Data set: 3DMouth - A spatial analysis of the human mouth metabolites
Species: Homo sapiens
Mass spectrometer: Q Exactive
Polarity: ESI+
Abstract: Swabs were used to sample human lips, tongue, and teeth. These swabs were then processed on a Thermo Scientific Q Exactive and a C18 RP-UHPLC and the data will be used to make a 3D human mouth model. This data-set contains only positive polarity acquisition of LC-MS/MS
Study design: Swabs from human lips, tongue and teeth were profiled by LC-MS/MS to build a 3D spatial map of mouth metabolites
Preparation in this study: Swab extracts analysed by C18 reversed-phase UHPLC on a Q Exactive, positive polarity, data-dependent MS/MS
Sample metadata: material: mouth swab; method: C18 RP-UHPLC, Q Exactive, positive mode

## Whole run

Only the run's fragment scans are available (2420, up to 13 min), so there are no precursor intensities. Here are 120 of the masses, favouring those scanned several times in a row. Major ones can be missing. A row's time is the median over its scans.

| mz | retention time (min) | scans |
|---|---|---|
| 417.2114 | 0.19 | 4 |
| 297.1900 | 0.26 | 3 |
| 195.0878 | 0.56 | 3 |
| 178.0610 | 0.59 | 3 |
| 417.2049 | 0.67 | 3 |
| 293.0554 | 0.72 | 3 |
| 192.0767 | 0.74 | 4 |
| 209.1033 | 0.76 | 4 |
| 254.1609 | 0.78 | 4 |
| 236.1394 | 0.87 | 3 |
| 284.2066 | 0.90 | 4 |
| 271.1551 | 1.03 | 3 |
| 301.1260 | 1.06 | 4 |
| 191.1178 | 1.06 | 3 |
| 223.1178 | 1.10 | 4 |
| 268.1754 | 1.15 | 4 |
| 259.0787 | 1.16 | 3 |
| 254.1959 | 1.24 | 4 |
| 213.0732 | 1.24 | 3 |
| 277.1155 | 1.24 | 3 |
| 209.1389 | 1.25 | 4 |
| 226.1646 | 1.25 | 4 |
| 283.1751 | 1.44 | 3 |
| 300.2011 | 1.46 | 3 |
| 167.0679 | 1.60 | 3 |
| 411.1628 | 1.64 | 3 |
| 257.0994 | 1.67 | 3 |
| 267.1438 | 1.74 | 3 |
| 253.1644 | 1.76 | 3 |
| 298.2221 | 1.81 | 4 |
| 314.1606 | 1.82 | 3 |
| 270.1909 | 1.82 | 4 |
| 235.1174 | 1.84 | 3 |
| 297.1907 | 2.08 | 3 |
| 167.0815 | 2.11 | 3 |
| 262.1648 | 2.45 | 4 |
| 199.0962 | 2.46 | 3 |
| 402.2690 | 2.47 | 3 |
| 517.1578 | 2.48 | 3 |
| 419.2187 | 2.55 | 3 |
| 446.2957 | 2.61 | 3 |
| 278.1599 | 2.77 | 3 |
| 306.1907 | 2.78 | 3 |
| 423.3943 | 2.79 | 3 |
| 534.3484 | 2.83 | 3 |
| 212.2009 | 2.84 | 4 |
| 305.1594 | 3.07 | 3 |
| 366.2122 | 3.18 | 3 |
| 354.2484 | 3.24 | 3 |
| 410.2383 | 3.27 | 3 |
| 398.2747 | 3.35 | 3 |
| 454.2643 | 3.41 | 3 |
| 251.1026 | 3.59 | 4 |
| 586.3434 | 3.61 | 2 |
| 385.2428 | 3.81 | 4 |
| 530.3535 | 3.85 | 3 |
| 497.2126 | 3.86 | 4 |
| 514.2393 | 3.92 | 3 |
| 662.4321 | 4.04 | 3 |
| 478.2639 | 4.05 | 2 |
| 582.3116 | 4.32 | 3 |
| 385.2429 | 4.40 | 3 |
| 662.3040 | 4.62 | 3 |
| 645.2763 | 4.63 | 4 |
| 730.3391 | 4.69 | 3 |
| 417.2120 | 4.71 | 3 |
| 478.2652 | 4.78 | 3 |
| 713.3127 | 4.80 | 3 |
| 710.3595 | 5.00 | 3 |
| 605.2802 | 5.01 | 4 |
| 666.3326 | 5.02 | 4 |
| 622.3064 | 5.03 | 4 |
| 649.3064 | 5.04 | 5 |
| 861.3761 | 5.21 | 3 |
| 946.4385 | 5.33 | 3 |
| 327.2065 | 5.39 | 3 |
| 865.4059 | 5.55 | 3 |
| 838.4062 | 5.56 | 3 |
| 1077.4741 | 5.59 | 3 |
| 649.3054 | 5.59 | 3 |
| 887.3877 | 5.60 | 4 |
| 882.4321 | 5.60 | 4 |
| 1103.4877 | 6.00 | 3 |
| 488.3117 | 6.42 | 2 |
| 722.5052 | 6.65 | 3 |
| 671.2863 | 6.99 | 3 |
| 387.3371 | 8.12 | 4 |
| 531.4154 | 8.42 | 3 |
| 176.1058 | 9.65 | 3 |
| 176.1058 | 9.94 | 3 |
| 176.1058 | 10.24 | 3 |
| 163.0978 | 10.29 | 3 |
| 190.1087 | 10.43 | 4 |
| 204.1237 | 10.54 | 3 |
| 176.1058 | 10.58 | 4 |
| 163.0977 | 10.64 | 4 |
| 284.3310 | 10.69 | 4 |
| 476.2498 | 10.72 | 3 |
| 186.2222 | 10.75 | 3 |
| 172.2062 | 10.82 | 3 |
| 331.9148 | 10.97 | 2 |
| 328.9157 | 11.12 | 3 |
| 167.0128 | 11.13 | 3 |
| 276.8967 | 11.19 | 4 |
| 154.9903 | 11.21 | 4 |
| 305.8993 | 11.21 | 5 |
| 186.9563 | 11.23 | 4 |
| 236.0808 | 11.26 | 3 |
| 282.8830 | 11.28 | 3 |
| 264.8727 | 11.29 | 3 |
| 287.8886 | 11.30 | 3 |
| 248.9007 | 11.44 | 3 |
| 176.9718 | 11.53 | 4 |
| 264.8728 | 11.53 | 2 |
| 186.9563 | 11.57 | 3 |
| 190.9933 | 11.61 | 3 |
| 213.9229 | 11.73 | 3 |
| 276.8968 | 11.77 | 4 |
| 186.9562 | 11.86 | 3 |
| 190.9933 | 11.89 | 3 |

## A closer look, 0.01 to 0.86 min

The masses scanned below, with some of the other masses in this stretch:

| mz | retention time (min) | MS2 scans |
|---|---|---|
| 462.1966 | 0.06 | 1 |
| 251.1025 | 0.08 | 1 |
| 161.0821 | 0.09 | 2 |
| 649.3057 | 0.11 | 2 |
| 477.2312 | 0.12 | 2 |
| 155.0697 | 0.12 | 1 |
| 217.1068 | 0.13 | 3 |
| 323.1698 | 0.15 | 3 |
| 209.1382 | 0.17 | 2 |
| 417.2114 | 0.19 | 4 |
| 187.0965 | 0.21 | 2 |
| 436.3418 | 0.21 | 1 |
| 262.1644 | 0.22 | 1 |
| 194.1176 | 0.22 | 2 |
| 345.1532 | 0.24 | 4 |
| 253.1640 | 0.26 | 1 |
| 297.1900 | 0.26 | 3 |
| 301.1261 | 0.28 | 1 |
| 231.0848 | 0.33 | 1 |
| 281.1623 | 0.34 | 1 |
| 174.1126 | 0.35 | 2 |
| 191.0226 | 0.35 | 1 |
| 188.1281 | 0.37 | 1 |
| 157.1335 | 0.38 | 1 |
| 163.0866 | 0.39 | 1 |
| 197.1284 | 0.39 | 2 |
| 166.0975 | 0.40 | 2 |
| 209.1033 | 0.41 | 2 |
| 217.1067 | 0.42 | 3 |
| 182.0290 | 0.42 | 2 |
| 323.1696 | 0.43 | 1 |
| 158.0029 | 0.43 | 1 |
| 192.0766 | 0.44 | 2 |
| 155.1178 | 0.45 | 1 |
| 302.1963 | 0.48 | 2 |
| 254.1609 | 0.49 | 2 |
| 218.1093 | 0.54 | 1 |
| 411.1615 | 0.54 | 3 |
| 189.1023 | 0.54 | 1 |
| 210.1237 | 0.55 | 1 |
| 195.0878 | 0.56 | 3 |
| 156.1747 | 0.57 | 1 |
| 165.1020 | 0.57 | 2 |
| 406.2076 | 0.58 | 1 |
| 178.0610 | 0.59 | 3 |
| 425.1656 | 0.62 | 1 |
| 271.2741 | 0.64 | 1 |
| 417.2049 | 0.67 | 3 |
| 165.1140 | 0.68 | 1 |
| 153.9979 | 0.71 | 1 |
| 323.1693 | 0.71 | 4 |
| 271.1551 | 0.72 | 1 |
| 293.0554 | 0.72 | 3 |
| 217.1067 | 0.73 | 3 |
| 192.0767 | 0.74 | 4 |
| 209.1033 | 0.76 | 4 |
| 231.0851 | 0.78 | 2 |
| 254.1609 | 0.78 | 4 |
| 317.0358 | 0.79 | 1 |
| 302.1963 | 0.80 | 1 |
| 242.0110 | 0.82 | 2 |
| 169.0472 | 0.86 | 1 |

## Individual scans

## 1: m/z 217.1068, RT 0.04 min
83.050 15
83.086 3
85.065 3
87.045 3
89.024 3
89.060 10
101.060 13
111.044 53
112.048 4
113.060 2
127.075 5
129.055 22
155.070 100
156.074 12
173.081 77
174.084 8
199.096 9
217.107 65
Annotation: Composition C10H17O5+; not identified further. May be an in-source fragment. (p = 0.99).
Peak formulas, by exact mass: 217.107: precursor | 199.096: C10H15O4+ loss of H2O | 129.055: C6H9O3+ loss of C4H8O2 | 127.075: C7H11O2+ loss of C3H6O3 | 111.044: C6H7O2+ | 101.060: C5H9O2+ | 89.060: C4H9O2+ | 83.050: C5H7O+

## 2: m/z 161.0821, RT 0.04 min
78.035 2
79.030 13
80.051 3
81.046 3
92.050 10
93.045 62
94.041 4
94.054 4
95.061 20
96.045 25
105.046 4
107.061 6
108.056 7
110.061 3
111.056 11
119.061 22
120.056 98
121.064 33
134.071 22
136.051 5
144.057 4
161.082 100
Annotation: Composition C8H9N4+; not identified further. (p = 1.00).
Peak formulas, by exact mass: 161.082: precursor | 134.071: C7H8N3+ loss of HCN | 120.056: C6H6N3+ loss of C2H3N | 119.061: C7H7N2+ loss of CH2N2 | 108.056: C5H6N3+ loss of C3H3N | 107.061: C6H7N2+ loss of C2H2N2 | 95.061: C5H7N2+ loss of C3H2N2 | 94.041: C4H4N3+ loss of C4H5N | 93.045: C5H5N2+ loss of C3H4N2 | 92.050: C6H6N+ loss of C2H3N3 | 79.030: C4H3N2+ loss of C4H6N2

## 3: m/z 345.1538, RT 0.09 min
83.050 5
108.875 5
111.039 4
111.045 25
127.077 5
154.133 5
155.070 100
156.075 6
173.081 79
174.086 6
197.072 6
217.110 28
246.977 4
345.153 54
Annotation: Composition C16H25O8+; not identified further. (p = 0.99).
Peak formulas, by exact mass: 345.153: precursor | 217.110: C10H17O5+ | 127.077: C7H11O2+ | 111.045: C6H7O2+ | 83.050: C5H7O+

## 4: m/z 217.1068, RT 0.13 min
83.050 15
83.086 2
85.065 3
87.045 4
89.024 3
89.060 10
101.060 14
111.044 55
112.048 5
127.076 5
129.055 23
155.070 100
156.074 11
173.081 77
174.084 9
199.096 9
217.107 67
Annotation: Composition C10H17O5+; not identified further. May be an in-source fragment. (p = 0.99).
Peak formulas, by exact mass: 217.107: precursor | 199.096: C10H15O4+ loss of H2O | 129.055: C6H9O3+ loss of C4H8O2 | 127.076: C7H11O2+ loss of C3H6O3 | 111.044: C6H7O2+ | 101.060: C5H9O2+ | 89.060: C4H9O2+ | 87.045: C4H7O2+ | 83.050: C5H7O+

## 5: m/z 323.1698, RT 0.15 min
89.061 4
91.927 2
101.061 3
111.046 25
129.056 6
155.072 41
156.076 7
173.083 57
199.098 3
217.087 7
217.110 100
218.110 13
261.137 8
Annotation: Composition C14H27O8+; not identified further. (p = 0.98). Class: Fatty Acyls.
Peak formulas, by exact mass: 261.137: C12H21O6+ loss of C2H6O2 | 217.110: C10H17O5+ | 129.056: C6H9O3+ | 111.046: C6H7O2+

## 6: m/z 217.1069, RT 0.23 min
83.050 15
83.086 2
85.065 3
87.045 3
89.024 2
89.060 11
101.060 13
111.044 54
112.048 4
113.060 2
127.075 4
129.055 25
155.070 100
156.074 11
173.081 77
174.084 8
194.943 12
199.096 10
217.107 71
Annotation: Composition C10H17O5+; not identified further. May be an in-source fragment. (p = 0.99).
Peak formulas, by exact mass: 217.107: precursor | 199.096: C10H15O4+ loss of H2O | 129.055: C6H9O3+ loss of C4H8O2 | 127.075: C7H11O2+ loss of C3H6O3 | 111.044: C6H7O2+ | 101.060: C5H9O2+ | 89.060: C4H9O2+ | 83.050: C5H7O+

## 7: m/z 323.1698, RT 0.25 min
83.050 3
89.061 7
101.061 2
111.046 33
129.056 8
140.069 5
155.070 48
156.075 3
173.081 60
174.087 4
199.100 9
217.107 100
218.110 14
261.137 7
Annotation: Composition C14H27O8+; not identified further. (p = 0.98). Class: Fatty Acyls.
Peak formulas, by exact mass: 261.137: C12H21O6+ loss of C2H6O2 | 217.107: C10H17O5+ | 129.056: C6H9O3+ | 111.046: C6H7O2+ | 89.061: C4H9O2+

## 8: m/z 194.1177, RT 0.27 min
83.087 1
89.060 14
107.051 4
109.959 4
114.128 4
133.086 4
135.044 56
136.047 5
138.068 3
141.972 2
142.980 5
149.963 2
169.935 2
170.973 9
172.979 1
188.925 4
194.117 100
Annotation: Composition C11H16NO2+; not identified further. (p = 0.99).
Peak formulas, by exact mass: 194.117: precursor | 135.044: C8H7O2+ loss of C3H9N | 107.051: C7H7O+ loss of C4H9NO

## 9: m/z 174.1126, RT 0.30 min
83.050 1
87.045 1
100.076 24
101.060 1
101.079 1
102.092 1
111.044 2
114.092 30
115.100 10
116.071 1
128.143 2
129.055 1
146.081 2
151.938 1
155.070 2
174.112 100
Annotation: Composition C8H16NO3+; not identified further. (p = 0.99).
Peak formulas, by exact mass: 174.112: precursor | 146.081: C6H12NO3+ loss of C2H4 | 114.092: C6H12NO+ loss of C2H4O2 | 111.044: C6H7O2+ | 100.076: C5H10NO+ loss of C3H6O2

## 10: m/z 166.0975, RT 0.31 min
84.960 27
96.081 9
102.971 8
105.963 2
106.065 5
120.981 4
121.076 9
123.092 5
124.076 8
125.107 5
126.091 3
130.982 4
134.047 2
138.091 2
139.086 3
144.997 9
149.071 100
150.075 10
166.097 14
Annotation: C8H12N3O+; most likely C8H11N3O as [M+H]+. No structure assigned. (p = 0.97).
Peak formulas, by exact mass: 166.097: precursor | 149.071: C8H9N2O+ loss of NH3 | 124.076: C7H10NO+ loss of CH2N2 | 123.092: C7H11N2+ loss of HNCO | 121.076: C7H9N2+ loss of CH3NO | 106.065: C7H8N+ loss of CH4N2O | 96.081: C6H10N+ loss of C2H2N2O
Chance of each structure for C8H11N3O [M+H]+: (3-amino-4-methylphenyl)urea, Cc1ccc(NC(N)=O)cc1N 17% | (5-amino-2-methylphenyl)urea, Cc1ccc(N)cc1NC(N)=O 3% | not listed 80%

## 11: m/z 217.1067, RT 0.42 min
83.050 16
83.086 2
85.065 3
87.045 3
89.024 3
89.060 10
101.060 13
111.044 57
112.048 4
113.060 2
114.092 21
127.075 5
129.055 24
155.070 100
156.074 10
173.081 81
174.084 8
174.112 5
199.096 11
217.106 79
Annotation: Composition C10H17O5+; not identified further. (p = 0.99).
Peak formulas, by exact mass: 217.106: precursor | 199.096: C10H15O4+ loss of H2O | 129.055: C6H9O3+ loss of C4H8O2 | 127.075: C7H11O2+ loss of C3H6O3 | 111.044: C6H7O2+ | 101.060: C5H9O2+ | 89.060: C4H9O2+ | 83.050: C5H7O+

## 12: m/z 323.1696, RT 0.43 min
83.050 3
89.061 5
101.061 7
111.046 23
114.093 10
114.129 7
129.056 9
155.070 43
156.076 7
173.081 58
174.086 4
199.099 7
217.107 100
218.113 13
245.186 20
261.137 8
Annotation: Composition C14H27O8+; not identified further. (p = 0.98). Class: Fatty Acyls.
Peak formulas, by exact mass: 261.137: C12H21O6+ loss of C2H6O2 | 217.107: C10H17O5+ | 129.056: C6H9O3+ | 111.046: C6H7O2+ | 101.061: C5H9O2+ | 89.061: C4H9O2+

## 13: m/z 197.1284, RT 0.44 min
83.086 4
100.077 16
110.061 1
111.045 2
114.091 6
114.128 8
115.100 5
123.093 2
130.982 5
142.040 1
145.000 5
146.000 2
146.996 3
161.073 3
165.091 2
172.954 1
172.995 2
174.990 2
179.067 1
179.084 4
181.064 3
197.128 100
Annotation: Composition C10H17N2O2+; not identified further. (p = 0.98).
Peak formulas, by exact mass: 197.128: precursor | 123.093: C7H11N2+ loss of C3H6O2 | 114.128: C7H16N+ loss of C3HNO2 | 114.091: C6H12NO+ loss of C4H5NO | 111.045: C6H7O2+ loss of C4H10N2 | 110.061: C6H8NO+ loss of C4H9NO | 100.077: C5H10NO+ loss of C5H7NO | 83.086: C6H11+

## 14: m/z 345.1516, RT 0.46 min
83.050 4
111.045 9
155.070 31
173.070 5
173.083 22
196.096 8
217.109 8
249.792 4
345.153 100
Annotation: Composition C16H25O8+; not identified further. (p = 0.99).
Peak formulas, by exact mass: 345.153: precursor | 217.109: C10H17O5+ | 111.045: C6H7O2+ | 83.050: C5H7O+

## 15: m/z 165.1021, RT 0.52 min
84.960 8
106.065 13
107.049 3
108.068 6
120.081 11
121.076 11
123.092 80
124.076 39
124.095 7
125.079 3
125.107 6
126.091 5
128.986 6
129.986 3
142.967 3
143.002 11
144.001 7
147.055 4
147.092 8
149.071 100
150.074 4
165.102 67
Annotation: Composition C9H13N2O+; not identified further. (p = 0.97).
Peak formulas, by exact mass: 165.102: precursor | 149.071: C8H9N2O+ loss of CH4 | 147.092: C9H11N2+ loss of H2O | 126.091: C7H12NO+ loss of C2HN | 124.076: C7H10NO+ loss of C2H3N | 123.092: C7H11N2+ loss of C2H2O | 121.076: C7H9N2+ loss of C2H4O | 120.081: C8H10N+ loss of CH3NO | 106.065: C7H8N+ loss of C2H5NO

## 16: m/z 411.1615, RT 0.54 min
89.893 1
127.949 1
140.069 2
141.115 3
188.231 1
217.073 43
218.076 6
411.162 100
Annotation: Composition C18H28NaO9+; not identified further. (p = 0.97). Class: Carboxylic acids and derivatives. This ion alone may not settle the call.
Peak formulas, by exact mass: 411.162: precursor | 217.073: C9H13O6+

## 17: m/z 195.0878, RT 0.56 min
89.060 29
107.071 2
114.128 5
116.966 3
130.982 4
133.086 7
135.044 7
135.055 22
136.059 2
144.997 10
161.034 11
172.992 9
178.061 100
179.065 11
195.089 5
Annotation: Composition C8H11N4O2+; not identified further. (p = 1.00).
Peak formulas, by exact mass: 195.089: precursor | 178.061: C8H8N3O2+ loss of NH3 | 135.055: C7H7N2O+ loss of CH4N2O
Chance of each structure for C8H10N4O2 [M+H]+: [3-(carbamoylamino)phenyl]urea, NC(=O)Nc1cccc(NC(N)=O)c1 38% | 3-(2-carbamoylhydrazinyl)benzamide, NC(=O)NNc1cccc(C(N)=O)c1 4% | not listed 58%

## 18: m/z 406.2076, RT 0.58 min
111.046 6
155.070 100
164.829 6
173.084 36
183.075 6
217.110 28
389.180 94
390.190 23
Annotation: Composition C18H32NO9+; not identified further. (p = 0.99). Class: Carboxylic acids and derivatives.
Peak formulas, by exact mass: 389.180: C18H29O9+ loss of NH3 | 111.046: C6H7O2+

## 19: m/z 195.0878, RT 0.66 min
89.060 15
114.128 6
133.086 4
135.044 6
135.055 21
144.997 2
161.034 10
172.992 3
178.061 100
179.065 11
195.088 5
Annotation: Composition C8H11N4O2+; not identified further. (p = 1.00).
Peak formulas, by exact mass: 195.088: precursor | 178.061: C8H8N3O2+ loss of NH3 | 135.055: C7H7N2O+ loss of CH4N2O

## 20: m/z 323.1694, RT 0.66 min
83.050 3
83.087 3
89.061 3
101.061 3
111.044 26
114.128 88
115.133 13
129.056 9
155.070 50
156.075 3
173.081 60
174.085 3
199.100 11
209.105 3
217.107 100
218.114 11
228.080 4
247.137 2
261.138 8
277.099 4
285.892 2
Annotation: Composition C14H27O8+; not identified further. (p = 0.99). Class: Fatty Acyls.
Peak formulas, by exact mass: 217.107: C10H17O5+ | 129.056: C6H9O3+ | 111.044: C6H7O2+

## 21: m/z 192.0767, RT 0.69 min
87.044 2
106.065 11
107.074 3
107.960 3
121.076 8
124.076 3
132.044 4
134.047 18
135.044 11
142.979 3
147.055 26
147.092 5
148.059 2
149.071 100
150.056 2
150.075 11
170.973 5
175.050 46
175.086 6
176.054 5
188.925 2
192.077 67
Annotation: Composition C9H10N3O2+; not identified further. (p = 1.00).
Peak formulas, by exact mass: 192.077: precursor | 175.050: C9H7N2O2+ loss of NH3 | 149.071: C8H9N2O+ loss of HNCO | 147.055: C8H7N2O+ loss of CH3NO | 135.044: C8H7O2+ loss of CH3N3 | 132.044: C8H6NO+ loss of CH4N2O | 121.076: C7H9N2+ loss of C2HNO2 | 106.065: C7H8N+ loss of C2H2N2O2

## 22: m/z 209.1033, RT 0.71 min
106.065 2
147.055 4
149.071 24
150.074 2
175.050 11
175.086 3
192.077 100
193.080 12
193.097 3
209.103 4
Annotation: Composition C9H13N4O2+; not identified further. (p = 1.00).
Peak formulas, by exact mass: 209.103: precursor | 192.077: C9H10N3O2+ loss of NH3 | 149.071: C8H9N2O+ loss of CH4N2O

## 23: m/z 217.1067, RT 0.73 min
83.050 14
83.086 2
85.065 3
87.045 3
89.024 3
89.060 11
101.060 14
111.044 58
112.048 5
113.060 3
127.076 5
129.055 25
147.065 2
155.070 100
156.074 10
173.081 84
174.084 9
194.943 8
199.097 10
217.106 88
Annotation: Composition C10H17O5+; not identified further. May be an in-source fragment. (p = 0.99).
Peak formulas, by exact mass: 217.106: precursor | 199.097: C10H15O4+ loss of H2O | 129.055: C6H9O3+ loss of C4H8O2 | 127.076: C7H11O2+ loss of C3H6O3 | 111.044: C6H7O2+ | 101.060: C5H9O2+ | 89.060: C4H9O2+ | 83.050: C5H7O+

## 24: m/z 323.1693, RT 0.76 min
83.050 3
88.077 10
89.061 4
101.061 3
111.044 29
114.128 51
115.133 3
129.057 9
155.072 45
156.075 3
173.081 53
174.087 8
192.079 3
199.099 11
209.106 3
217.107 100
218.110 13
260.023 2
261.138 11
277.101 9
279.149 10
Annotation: Composition C14H27O8+; not identified further. (p = 0.98). Class: Fatty Acyls.
Peak formulas, by exact mass: 261.138: C12H21O6+ loss of C2H6O2 | 217.107: C10H17O5+ | 129.057: C6H9O3+ | 111.044: C6H7O2+ | 89.061: C4H9O2+

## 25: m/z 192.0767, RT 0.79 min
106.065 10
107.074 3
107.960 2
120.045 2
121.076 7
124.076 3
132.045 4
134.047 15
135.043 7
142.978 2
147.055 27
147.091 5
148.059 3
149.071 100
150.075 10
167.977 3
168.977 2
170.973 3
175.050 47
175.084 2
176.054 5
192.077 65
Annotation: Composition C9H10N3O2+; not identified further. (p = 1.00).
Peak formulas, by exact mass: 192.077: precursor | 175.050: C9H7N2O2+ loss of NH3 | 149.071: C8H9N2O+ loss of HNCO | 147.055: C8H7N2O+ loss of CH3NO | 132.045: C8H6NO+ loss of CH4N2O | 121.076: C7H9N2+ loss of C2HNO2 | 106.065: C7H8N+ loss of C2H2N2O2

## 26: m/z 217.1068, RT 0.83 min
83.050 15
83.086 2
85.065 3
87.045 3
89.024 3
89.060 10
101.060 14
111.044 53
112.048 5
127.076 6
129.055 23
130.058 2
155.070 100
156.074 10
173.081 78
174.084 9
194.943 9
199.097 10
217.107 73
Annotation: Composition C10H17O5+; not identified further. May be an in-source fragment. (p = 0.99).
Peak formulas, by exact mass: 217.107: precursor | 199.097: C10H15O4+ loss of H2O | 129.055: C6H9O3+ loss of C4H8O2 | 127.076: C7H11O2+ loss of C3H6O3 | 111.044: C6H7O2+ | 101.060: C5H9O2+ | 89.060: C4H9O2+ | 83.050: C5H7O+

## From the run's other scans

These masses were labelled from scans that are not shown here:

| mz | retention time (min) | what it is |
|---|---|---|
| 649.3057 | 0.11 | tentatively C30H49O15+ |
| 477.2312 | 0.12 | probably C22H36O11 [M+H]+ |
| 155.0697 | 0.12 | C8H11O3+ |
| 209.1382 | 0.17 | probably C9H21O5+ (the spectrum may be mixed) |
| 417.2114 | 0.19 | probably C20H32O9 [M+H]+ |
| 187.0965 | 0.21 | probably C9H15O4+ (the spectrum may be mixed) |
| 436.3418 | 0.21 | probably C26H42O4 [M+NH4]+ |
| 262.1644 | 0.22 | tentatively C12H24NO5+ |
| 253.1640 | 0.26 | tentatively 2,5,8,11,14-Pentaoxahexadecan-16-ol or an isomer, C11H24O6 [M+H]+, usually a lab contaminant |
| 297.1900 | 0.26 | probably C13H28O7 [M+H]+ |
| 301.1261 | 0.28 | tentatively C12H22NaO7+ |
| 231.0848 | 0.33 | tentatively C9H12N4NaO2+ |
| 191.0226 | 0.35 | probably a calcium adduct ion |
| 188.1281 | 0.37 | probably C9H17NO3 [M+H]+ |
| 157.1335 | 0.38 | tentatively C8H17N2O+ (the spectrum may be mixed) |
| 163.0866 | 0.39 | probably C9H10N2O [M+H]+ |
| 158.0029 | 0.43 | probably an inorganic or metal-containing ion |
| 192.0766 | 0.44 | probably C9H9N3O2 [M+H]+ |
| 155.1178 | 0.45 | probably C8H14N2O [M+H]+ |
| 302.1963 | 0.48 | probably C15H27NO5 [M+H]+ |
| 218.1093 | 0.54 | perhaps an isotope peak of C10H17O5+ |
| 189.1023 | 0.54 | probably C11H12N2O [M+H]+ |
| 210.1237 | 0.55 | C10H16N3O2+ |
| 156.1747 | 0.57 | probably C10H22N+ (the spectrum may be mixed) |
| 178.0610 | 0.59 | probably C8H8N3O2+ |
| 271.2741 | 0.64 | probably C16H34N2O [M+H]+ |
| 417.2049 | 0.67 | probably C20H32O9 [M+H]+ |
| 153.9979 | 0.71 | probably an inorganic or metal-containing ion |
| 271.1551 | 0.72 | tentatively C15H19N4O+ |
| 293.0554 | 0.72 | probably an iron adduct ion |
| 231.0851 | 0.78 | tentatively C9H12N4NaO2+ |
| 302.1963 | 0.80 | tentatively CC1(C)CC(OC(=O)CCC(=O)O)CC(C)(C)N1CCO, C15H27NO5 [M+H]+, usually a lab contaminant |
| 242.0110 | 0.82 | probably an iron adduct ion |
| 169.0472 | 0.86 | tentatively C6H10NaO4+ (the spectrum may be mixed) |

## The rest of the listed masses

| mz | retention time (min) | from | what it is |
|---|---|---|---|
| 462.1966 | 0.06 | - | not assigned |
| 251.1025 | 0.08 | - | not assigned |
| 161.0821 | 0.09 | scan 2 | C8H9N4+ |
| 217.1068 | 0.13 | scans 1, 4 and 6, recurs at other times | C10H17O5+ (perhaps background, or a peak's tail) |
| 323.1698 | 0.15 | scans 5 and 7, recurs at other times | C14H27O8+ (perhaps background, or a peak's tail) |
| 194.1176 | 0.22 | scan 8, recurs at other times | C11H16NO2+ (perhaps background, or a peak's tail) |
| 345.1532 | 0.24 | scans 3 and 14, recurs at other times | C16H25O8+ (perhaps background, or a peak's tail) |
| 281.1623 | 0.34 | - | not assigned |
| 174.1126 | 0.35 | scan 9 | C8H16NO3+ |
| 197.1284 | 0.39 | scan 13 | C10H17N2O2+ |
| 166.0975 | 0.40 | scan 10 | probably C8H11N3O [M+H]+ |
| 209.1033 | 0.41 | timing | probably [M+NH4]+ of the molecule that gives 192.0766 (C9H9N3O2) |
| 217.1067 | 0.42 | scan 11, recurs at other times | C10H17O5+ (perhaps background, or a peak's tail) |
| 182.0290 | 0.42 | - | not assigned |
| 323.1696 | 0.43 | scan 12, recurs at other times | C14H27O8+ (perhaps background, or a peak's tail) |
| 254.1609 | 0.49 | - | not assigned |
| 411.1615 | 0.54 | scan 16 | probably C18H28NaO9+ |
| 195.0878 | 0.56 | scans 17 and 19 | C8H11N4O2+ |
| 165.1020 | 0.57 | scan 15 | C9H13N2O+ |
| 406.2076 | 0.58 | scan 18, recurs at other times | C18H32NO9+ (perhaps background, or a peak's tail) |
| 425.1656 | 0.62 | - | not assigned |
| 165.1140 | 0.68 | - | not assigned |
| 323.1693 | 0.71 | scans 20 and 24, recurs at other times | C14H27O8+ (perhaps background, or a peak's tail) |
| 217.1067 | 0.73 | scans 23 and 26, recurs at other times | C10H17O5+ (perhaps background, or a peak's tail) |
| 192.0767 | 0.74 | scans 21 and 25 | C9H10N3O2+ |
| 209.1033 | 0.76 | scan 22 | C9H13N4O2+ |
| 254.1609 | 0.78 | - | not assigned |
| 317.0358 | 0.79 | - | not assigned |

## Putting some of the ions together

- At 0.44 min, 2 masses probably come from one molecule, C9H9N3O2: 192.0766 [M+H]+ and 209.1033 [M+NH4]+.